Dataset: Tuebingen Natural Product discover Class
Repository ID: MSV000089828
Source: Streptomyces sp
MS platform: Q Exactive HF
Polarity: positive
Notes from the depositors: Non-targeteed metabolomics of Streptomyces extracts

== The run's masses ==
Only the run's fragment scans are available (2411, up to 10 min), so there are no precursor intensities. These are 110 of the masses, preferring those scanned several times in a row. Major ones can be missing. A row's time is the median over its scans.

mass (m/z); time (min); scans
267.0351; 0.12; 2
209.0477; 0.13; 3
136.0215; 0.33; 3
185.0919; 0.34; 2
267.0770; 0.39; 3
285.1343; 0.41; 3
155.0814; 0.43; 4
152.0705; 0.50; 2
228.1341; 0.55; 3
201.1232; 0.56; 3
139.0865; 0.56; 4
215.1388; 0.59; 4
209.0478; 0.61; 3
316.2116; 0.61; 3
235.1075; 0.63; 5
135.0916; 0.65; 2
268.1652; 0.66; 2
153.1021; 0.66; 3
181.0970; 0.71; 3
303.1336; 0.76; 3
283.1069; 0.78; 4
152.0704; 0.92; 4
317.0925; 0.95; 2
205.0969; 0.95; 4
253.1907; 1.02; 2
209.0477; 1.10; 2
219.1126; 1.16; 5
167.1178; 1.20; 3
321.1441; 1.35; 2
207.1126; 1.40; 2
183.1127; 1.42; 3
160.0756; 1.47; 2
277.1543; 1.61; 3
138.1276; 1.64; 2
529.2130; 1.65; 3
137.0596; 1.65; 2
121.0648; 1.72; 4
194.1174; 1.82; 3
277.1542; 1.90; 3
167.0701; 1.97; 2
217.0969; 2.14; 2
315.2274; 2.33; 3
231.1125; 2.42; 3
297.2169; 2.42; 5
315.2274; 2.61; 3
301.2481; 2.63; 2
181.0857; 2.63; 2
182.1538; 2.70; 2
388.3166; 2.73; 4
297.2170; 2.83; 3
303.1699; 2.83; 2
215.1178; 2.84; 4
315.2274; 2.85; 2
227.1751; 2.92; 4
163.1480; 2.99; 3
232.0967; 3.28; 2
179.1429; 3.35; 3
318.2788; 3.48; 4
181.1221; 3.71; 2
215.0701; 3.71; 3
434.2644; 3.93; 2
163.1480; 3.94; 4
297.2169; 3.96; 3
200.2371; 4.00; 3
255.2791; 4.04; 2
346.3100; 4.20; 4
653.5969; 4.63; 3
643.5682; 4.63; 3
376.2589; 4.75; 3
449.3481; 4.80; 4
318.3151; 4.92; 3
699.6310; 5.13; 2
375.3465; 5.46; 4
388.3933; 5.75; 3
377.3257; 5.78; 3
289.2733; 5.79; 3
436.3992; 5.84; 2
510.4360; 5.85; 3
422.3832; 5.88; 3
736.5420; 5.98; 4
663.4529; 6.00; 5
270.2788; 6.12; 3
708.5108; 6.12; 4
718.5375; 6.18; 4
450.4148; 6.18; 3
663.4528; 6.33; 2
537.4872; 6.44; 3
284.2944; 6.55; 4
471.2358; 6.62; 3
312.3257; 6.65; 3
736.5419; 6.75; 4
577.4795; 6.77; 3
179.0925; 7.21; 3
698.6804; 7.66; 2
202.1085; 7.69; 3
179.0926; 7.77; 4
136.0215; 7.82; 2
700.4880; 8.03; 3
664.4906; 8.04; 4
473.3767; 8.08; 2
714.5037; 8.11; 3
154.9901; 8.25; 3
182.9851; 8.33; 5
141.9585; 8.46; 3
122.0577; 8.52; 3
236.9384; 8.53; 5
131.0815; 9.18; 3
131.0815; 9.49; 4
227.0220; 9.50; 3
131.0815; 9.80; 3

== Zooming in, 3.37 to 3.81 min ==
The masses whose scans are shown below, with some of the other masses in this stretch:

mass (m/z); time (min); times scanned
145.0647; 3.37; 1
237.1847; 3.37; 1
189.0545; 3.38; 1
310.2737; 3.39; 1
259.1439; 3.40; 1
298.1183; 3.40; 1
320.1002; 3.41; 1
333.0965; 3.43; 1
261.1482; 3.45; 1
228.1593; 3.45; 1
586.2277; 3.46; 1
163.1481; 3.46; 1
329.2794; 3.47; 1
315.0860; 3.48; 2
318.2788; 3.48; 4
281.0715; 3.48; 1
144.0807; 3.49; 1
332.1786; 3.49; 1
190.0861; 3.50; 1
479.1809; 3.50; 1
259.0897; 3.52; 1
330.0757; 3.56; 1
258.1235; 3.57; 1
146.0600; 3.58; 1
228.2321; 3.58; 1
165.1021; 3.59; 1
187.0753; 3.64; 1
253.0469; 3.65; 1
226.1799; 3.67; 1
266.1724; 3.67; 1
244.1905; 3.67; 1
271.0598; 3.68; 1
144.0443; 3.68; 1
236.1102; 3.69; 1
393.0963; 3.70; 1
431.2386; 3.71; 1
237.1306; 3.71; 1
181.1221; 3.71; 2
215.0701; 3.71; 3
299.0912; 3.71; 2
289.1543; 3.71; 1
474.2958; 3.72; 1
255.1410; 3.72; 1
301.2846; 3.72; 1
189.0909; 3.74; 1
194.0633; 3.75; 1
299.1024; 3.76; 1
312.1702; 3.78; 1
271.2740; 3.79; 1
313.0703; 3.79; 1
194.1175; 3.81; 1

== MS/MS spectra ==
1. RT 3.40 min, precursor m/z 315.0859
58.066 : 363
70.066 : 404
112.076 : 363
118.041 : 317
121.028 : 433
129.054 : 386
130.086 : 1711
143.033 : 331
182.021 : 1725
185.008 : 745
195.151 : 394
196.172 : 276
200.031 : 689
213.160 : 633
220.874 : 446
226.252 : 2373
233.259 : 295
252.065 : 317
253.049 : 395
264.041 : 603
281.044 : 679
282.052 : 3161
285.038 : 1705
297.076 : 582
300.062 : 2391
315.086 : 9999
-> Neutral losses: H2O to 297.076. Low-mass fragments fit 129.054 C6H9O3+, 112.076 C6H10NO+, 70.066 C4H8N+.

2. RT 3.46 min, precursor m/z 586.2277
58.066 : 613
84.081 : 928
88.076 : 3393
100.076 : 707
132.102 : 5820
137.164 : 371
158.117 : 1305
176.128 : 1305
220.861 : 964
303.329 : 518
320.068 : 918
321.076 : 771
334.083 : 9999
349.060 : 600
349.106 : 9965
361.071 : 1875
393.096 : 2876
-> Formula C30H35NO11, ion [M+H]+. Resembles Pyrromycin (c12cc3c(c(O)c1C(OC1CC(N(C)C)C(O)C(C)O1)CC(O)(CC)C2C(=O)OC)C(=O)c1c(O)ccc(O)c1C3=O) but not peak for peak; possibly an isomer. (Phenylpropanoids and polyketides / Anthracyclines).
Fragment ions:
  58.066 C3H8N+
  84.081 C5H10N+
  88.076 C4H10NO+
  100.076 C5H10NO+
  132.102 C6H14NO2+
  158.117 C8H16NO2+
  176.128 C8H18NO3+
  321.076 C19H13O5+
  334.083 C20H14O5+•
  349.106 C21H17O5+
  393.096 C22H17O7+

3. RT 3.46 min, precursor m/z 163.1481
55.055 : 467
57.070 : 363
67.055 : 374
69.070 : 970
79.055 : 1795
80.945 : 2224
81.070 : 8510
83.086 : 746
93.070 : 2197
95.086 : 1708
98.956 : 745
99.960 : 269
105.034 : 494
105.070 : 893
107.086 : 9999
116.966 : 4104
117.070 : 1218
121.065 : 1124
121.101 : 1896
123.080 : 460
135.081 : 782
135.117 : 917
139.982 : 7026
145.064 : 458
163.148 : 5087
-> Composition C12H19+; not identified further. Confidence 0.98.
Fragment ions:
  55.055 C4H7+
  69.070 C5H9+ loss of C7H10
  79.055 C6H7+ loss of C6H12
  81.070 C6H9+ loss of C6H10
  83.086 C6H11+ loss of C6H8
  93.070 C7H9+ loss of C5H10
  95.086 C7H11+ loss of C5H8
  105.070 C8H9+ loss of C4H10
  107.086 C8H11+ loss of C4H8
  121.101 C9H13+ loss of C3H6
  135.117 C10H15+ loss of C2H4
  163.148 C12H19+ (precursor)

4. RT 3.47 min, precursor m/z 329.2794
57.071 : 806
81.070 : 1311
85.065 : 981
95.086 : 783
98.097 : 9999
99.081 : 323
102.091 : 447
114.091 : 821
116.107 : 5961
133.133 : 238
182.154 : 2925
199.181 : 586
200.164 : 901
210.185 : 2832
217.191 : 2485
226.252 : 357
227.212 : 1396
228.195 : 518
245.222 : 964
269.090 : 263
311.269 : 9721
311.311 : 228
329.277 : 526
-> Likely formula C18H36N2O3 ([M+H]+, ion C18H37N2O3+). Confidence 0.74.
Fragment ions:
  57.071 C4H9+
  81.070 C6H9+
  85.065 C5H9O+
  95.086 C7H11+
  98.097 C6H12N+
  102.091 C5H12NO+
  114.091 C6H12NO+
  116.107 C6H14NO+
  182.154 C11H20NO+
  199.181 C11H23N2O+
  200.164 C11H22NO2+
  210.185 C13H24NO+
  217.191 C11H25N2O2+
  227.212 C13H27N2O+
  228.195 C13H26NO2+
  245.222 C13H29N2O2+ loss of C5H8O
  311.269 C18H35N2O2+ loss of H2O
  329.277 C18H37N2O3+ (precursor)

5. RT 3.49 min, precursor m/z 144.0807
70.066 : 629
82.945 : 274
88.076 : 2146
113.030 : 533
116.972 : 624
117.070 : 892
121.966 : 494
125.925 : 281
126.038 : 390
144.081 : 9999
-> Composition C10H10N+; not identified further.

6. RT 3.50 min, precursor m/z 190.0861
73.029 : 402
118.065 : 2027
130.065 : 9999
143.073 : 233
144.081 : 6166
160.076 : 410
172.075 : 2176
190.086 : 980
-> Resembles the [M+H]+ spectrum of Indolelactic acid (O=C(O)C(O)Cc1c[nH]c2ccccc12, m/z 206.0812); the precursor differs by -O. Ion C11H12NO2+, neutral C11H11NO2. The link is tentative.
Fragment ions:
  118.065 C8H8N+ loss of C3H4O2
  130.065 C9H8N+ loss of C2H4O2
  144.081 C10H10N+ loss of CH2O2
  160.076 C10H10NO+ loss of CH2O
  172.075 C11H10NO+ loss of H2O
  190.086 C11H12NO2+ (precursor)

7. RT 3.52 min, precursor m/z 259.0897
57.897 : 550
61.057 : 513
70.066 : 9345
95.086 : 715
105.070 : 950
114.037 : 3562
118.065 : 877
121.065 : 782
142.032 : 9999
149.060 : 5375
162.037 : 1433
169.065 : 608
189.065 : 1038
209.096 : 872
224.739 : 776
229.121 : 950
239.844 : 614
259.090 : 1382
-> Low-mass fragments fit 121.065 C8H9O+, 118.065 C8H8N+, 105.070 C8H9+, 70.066 C4H8N+.

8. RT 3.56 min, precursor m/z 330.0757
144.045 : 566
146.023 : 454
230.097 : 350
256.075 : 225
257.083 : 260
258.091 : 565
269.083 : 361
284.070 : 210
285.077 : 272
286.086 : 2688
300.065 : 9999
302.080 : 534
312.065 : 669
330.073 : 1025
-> Tentative composition C20H12NO4+. Confidence 0.73.
Fragment ions:
  144.045 C9H6NO+
  258.091 C18H12NO+ loss of C2O3
  286.086 C19H12NO2+ loss of CO2
  300.065 C19H10NO3+ loss of CH2O
  302.080 C19H12NO3+ loss of CO
  330.073 C20H12NO4+ (precursor)

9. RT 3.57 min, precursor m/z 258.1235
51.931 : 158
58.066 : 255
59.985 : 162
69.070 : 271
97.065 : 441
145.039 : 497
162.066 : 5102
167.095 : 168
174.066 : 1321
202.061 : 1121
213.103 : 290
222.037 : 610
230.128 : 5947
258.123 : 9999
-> Likely formula C14H15N3O2 ([M+H]+, ion C14H16N3O2+). Confidence 0.73. Class: Diazanaphthalenes.
Fragment ions:
  58.066 C3H8N+
  69.070 C5H9+
  97.065 C6H9O+
  145.039 C8H5N2O+
  162.066 C8H8N3O+ loss of C6H8O
  174.066 C9H8N3O+ loss of C5H8O
  202.061 C10H8N3O2+ loss of C4H8
  213.103 C13H13N2O+ loss of CH3NO
  230.128 C13H16N3O+ loss of CO
  258.123 C14H16N3O2+ (precursor)

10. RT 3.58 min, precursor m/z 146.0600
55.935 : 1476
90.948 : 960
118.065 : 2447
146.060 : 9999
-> Composition C9H8NO+; not identified further. Confidence 0.98.
Fragment ions:
  118.065 C8H8N+ loss of CO
  146.060 C9H8NO+ (precursor)

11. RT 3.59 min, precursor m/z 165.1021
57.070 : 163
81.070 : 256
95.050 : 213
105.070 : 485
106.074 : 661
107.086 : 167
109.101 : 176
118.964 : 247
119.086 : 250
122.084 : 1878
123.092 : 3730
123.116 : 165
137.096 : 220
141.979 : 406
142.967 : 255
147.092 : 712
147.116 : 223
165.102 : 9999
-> Likely formula C9H12N2O ([M+H]+, ion C9H13N2O+). Confidence 0.91. Class: Diazines.
Fragment ions:
  57.070 C4H9+
  81.070 C6H9+ loss of C3H4N2O
  95.050 C6H7O+ loss of C3H6N2
  105.070 C8H9+ loss of CH4N2O
  107.086 C8H11+ loss of CH2N2O
  109.101 C8H13+ loss of CN2O
  122.084 C7H10N2+•
  123.092 C7H11N2+ loss of C2H2O
  147.092 C9H11N2+ loss of H2O
  165.102 C9H13N2O+ (precursor)

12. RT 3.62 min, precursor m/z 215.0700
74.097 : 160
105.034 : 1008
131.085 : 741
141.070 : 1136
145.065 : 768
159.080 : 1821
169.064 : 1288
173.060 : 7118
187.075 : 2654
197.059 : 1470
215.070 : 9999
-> Composition C13H11O3+; not identified further. Confidence 1.00.
Fragment ions:
  105.034 C7H5O+
  131.085 C10H11+ loss of C3O3
  141.070 C11H9+ loss of C2H2O3
  145.065 C10H9O+ loss of C3H2O2
  159.080 C11H11O+ loss of C2O2
  169.064 C12H9O+ loss of CH2O2
  173.060 C11H9O2+ loss of C2H2O
  187.075 C12H11O2+ loss of CO
  197.059 C13H9O2+ loss of H2O
  215.070 C13H11O3+ (precursor)

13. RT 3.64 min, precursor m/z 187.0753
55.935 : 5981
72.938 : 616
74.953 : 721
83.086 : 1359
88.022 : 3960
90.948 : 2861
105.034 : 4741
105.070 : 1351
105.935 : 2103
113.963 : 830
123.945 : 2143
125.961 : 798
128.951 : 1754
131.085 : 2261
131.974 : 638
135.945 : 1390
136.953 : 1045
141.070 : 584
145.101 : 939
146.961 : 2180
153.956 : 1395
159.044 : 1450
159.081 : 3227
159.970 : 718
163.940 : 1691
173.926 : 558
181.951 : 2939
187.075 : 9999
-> Tentative composition C12H11O2+. May be an in-source fragment. Much of the strong signal is not assigned to this ion.

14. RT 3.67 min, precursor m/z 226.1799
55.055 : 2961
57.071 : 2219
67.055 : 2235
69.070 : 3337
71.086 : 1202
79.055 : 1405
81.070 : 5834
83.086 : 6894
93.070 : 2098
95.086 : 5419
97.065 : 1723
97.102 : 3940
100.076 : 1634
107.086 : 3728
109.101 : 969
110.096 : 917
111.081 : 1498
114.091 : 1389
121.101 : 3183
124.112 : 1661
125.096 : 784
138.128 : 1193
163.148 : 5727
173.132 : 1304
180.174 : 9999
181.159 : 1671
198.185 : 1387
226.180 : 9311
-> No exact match. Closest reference: FA 13:1;O2 ([M+H-H2O]+ 227.1642), shifted by -0.9840 (+HN -O). That gives C13H24NO2+. Most simply O replaced by NH (such as acid to amide), position undetermined. The link is tentative.
Fragment ions:
  55.055 C4H7+
  57.071 C4H9+
  67.055 C5H7+
  69.070 C5H9+
  71.086 C5H11+
  79.055 C6H7+
  81.070 C6H9+
  83.086 C6H11+
  93.070 C7H9+
  95.086 C7H11+
  97.065 C6H9O+
  97.102 C7H13+
  100.076 C5H10NO+
  107.086 C8H11+
  109.101 C8H13+
  110.096 C7H12N+
  111.081 C7H11O+
  114.091 C6H12NO+
  121.101 C9H13+
  124.112 C8H14N+
  125.096 C8H13O+
  138.128 C9H16N+ loss of C4H8O2
  163.148 C12H19+ loss of CH5NO2
  180.174 C12H22N+ loss of CH2O2
  181.159 C12H21O+ loss of CH3NO
  226.180 C13H24NO2+ (precursor)

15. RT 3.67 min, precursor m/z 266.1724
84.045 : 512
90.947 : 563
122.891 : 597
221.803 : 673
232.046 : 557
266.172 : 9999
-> Composition C13H25NNaO3+; not identified further. Another ion of the same compound would help confirm this.

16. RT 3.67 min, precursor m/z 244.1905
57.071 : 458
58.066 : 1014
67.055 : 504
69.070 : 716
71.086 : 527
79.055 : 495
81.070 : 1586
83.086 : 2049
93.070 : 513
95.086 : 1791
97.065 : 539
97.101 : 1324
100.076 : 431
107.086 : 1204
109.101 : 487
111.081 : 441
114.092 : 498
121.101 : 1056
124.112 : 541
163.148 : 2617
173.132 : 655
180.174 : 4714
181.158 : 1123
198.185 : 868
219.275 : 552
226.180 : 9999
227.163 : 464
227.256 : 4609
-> Likely formula C13H25NO3 ([M+H]+, ion C13H26NO3+). Confidence 0.96. Class: Fatty Acyls.
Fragment ions:
  57.071 C4H9+
  58.066 C3H8N+
  67.055 C5H7+
  69.070 C5H9+
  71.086 C5H11+
  79.055 C6H7+
  81.070 C6H9+
  83.086 C6H11+
  93.070 C7H9+
  95.086 C7H11+
  97.065 C6H9O+
  97.101 C7H13+
  100.076 C5H10NO+
  107.086 C8H11+
  109.101 C8H13+
  111.081 C7H11O+
  114.092 C6H12NO+
  121.101 C9H13+
  124.112 C8H14N+
  163.148 C12H19+
  173.132 C13H17+
  180.174 C12H22N+ loss of CH2O2 + H2O
  181.158 C12H21O+ loss of CH5NO2
  198.185 C12H24NO+ loss of CH2O2
  226.180 C13H24NO2+ loss of H2O
Candidates for C13H25NO3 [M+H]+, with the chance of each:
  0.21 13-amino-13-oxotridecanoic acid, NC(=O)CCCCCCCCCCCC(=O)O (in silico)
  0.79 something else

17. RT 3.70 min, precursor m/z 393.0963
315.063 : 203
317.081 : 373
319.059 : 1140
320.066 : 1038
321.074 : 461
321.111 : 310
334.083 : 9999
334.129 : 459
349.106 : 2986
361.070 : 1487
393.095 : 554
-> Likely formula C22H16O7 ([M+H]+, ion C22H17O7+). Confidence 0.86.
Fragment ions:
  334.083 C20H14O5+•
  349.106 C21H17O5+ loss of CO2
  361.070 C21H13O6+ loss of CH4O
  393.095 C22H17O7+ (precursor)
Candidates for C22H16O7 [M+H]+, with the chance of each:
  0.32 Bisanhydrorutilantinone, CCc1ccc2c(O)c3c(cc2c1C(=O)OC)C(=O)c1c(O)ccc(O)c1C3=O
  0.03 CCc1ccc2c(O)c3c(cc2c1C(=O)OC)C(=O)c1cc(O)cc(O)c1C3=O
  0.65 something else

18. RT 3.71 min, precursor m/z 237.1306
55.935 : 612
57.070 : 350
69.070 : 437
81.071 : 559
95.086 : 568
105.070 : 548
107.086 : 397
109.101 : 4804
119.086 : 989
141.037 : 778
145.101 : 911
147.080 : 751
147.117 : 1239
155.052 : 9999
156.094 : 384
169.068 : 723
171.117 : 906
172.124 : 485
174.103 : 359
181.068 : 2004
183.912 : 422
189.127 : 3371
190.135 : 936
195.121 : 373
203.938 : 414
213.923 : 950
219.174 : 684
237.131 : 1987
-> Composition C14H21OS+; not identified further. Confidence 0.93.
Fragment ions:
  69.070 C5H9+
  81.071 C6H9+
  95.086 C7H11+
  105.070 C8H9+
  109.101 C8H13+
  119.086 C9H11+
  141.037 C7H9OS+ loss of C7H12
  145.101 C11H13+ loss of C3H8OS
  147.080 C10H11O+ loss of C4H10S
  147.117 C11H15+ loss of C3H6OS
  155.052 C8H11OS+ loss of C6H10
  169.068 C9H13OS+ loss of C5H8
  171.117 C13H15+
  181.068 C10H13OS+ loss of C4H8
  189.127 C13H17O+ loss of CH4S
  237.131 C14H21OS+ (precursor)

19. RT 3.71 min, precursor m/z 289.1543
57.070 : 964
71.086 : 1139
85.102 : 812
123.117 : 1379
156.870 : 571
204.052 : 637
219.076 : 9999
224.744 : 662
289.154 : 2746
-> Tentative composition C16H21N2O3+. Confidence 0.61.
Fragment ions:
  57.070 C4H9+
  71.086 C5H11+
  85.102 C6H13+
  123.117 C9H15+
  219.076 C11H11N2O3+ loss of C5H10
  289.154 C16H21N2O3+ (precursor)

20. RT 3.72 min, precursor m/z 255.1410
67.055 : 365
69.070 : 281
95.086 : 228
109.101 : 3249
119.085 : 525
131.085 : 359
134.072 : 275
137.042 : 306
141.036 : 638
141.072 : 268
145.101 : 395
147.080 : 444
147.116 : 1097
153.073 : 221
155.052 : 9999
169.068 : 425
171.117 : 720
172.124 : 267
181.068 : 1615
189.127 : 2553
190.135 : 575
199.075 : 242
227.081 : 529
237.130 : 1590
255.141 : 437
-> Composition C14H23O2S+; not identified further. Confidence 0.99.
Fragment ions:
  109.101 C8H13+
  119.085 C9H11+
  141.036 C7H9OS+
  147.080 C10H11O+
  147.116 C11H15+
  155.052 C8H11OS+
  169.068 C9H13OS+ loss of C5H10O
  171.117 C13H15+
  181.068 C10H13OS+ loss of C4H10O
  189.127 C13H17O+
  255.141 C14H23O2S+ (precursor)

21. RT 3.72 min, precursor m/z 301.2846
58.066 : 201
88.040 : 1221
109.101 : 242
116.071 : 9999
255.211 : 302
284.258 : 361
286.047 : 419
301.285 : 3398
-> Composition C17H37N2O2+; not identified further. Confidence 0.99.
Fragment ions:
  88.040 C3H6NO2+
  116.071 C5H10NO2+
  301.285 C17H37N2O2+ (precursor)
Candidates for C17H36N2O2 [M+H]+, with the chance of each:
  0.13 dodecyl 2-(3-aminopropylamino)acetate, CCCCCCCCCCCCOC(=O)CNCCCN
  0.87 something else

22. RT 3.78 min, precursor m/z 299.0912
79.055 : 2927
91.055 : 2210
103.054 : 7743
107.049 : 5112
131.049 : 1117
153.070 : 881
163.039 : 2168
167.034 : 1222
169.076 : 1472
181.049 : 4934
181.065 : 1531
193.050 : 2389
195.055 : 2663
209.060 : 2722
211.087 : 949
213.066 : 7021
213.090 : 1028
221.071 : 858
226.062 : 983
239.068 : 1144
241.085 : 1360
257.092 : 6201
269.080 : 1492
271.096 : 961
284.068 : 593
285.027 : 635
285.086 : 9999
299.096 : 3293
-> Composition C17H15O5+; not identified further. Confidence 1.00.
Fragment ions:
  79.055 C6H7+
  91.055 C7H7+
  103.054 C8H7+
  107.049 C7H7O+
  131.049 C9H7O+
  153.070 C12H9+
  163.039 C9H7O3+
  167.034 C8H7O4+
  181.049 C9H9O4+
  181.065 C13H9O+
  193.050 C10H9O4+
  209.060 C14H9O2+ loss of C3H6O3
  213.090 C14H13O2+ loss of C3H2O3
  241.085 C15H13O3+ loss of C2H2O2
  271.096 C16H15O4+ loss of CO

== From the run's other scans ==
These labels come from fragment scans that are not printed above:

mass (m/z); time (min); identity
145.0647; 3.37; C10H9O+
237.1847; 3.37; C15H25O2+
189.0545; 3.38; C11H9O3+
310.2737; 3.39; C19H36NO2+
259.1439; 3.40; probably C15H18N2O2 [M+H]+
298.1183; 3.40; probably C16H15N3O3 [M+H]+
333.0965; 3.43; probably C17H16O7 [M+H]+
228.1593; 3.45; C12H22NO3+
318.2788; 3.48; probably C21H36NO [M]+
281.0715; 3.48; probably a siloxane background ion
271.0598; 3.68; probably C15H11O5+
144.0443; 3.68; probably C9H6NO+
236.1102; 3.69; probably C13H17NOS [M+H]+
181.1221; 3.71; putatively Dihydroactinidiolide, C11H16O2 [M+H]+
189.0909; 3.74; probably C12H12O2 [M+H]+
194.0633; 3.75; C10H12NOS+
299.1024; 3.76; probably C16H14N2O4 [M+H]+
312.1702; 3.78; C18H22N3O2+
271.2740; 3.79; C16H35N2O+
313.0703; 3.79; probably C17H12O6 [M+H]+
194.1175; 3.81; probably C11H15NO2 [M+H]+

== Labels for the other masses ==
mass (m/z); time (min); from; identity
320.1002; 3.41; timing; probably [M+Na]+ of the molecule that gives 298.1183 (C16H15N3O3)
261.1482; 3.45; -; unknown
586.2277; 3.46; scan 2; tentatively Pyrromycin or an isomer, C30H35NO11 [M+H]+
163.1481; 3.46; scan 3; C12H19+
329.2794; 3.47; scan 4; probably C18H36N2O3 [M+H]+
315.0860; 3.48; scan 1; unknown
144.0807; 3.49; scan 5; probably C10H10N+
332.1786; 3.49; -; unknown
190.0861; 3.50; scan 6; probably C11H11NO2 [M+H]+
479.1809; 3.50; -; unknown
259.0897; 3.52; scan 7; unknown
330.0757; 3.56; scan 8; tentatively C20H12NO4+
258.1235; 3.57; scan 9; probably C14H15N3O2 [M+H]+
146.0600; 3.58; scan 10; C9H8NO+
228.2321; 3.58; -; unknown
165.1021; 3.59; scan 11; probably C9H12N2O [M+H]+
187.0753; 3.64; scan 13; tentatively C12H11O2+ (the spectrum may be mixed)
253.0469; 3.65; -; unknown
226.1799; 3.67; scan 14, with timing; probably [M+H-H2O]+ of the molecule that gives 244.1905 (C13H25NO3)
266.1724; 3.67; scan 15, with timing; probably [M+Na]+ of the molecule that gives 244.1905 (C13H25NO3)
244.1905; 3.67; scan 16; probably C13H25NO3 [M+H]+
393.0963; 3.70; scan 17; probably C22H16O7 [M+H]+
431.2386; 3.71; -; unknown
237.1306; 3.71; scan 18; C14H21OS+
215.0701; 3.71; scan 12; C13H11O3+
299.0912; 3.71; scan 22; C17H15O5+
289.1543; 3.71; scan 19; tentatively C16H21N2O3+
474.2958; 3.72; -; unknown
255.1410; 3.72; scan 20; C14H23O2S+
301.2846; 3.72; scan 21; C17H37N2O2+

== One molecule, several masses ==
- At 3.40 min, 2 masses probably come from one molecule, C16H15N3O3: 298.1183 [M+H]+ and 320.1002 [M+Na]+.
- At 3.67 min, 3 masses probably come from one molecule, C13H25NO3: 244.1905 [M+H]+, 266.1724 [M+Na]+ and 226.1799 [M+H-H2O]+.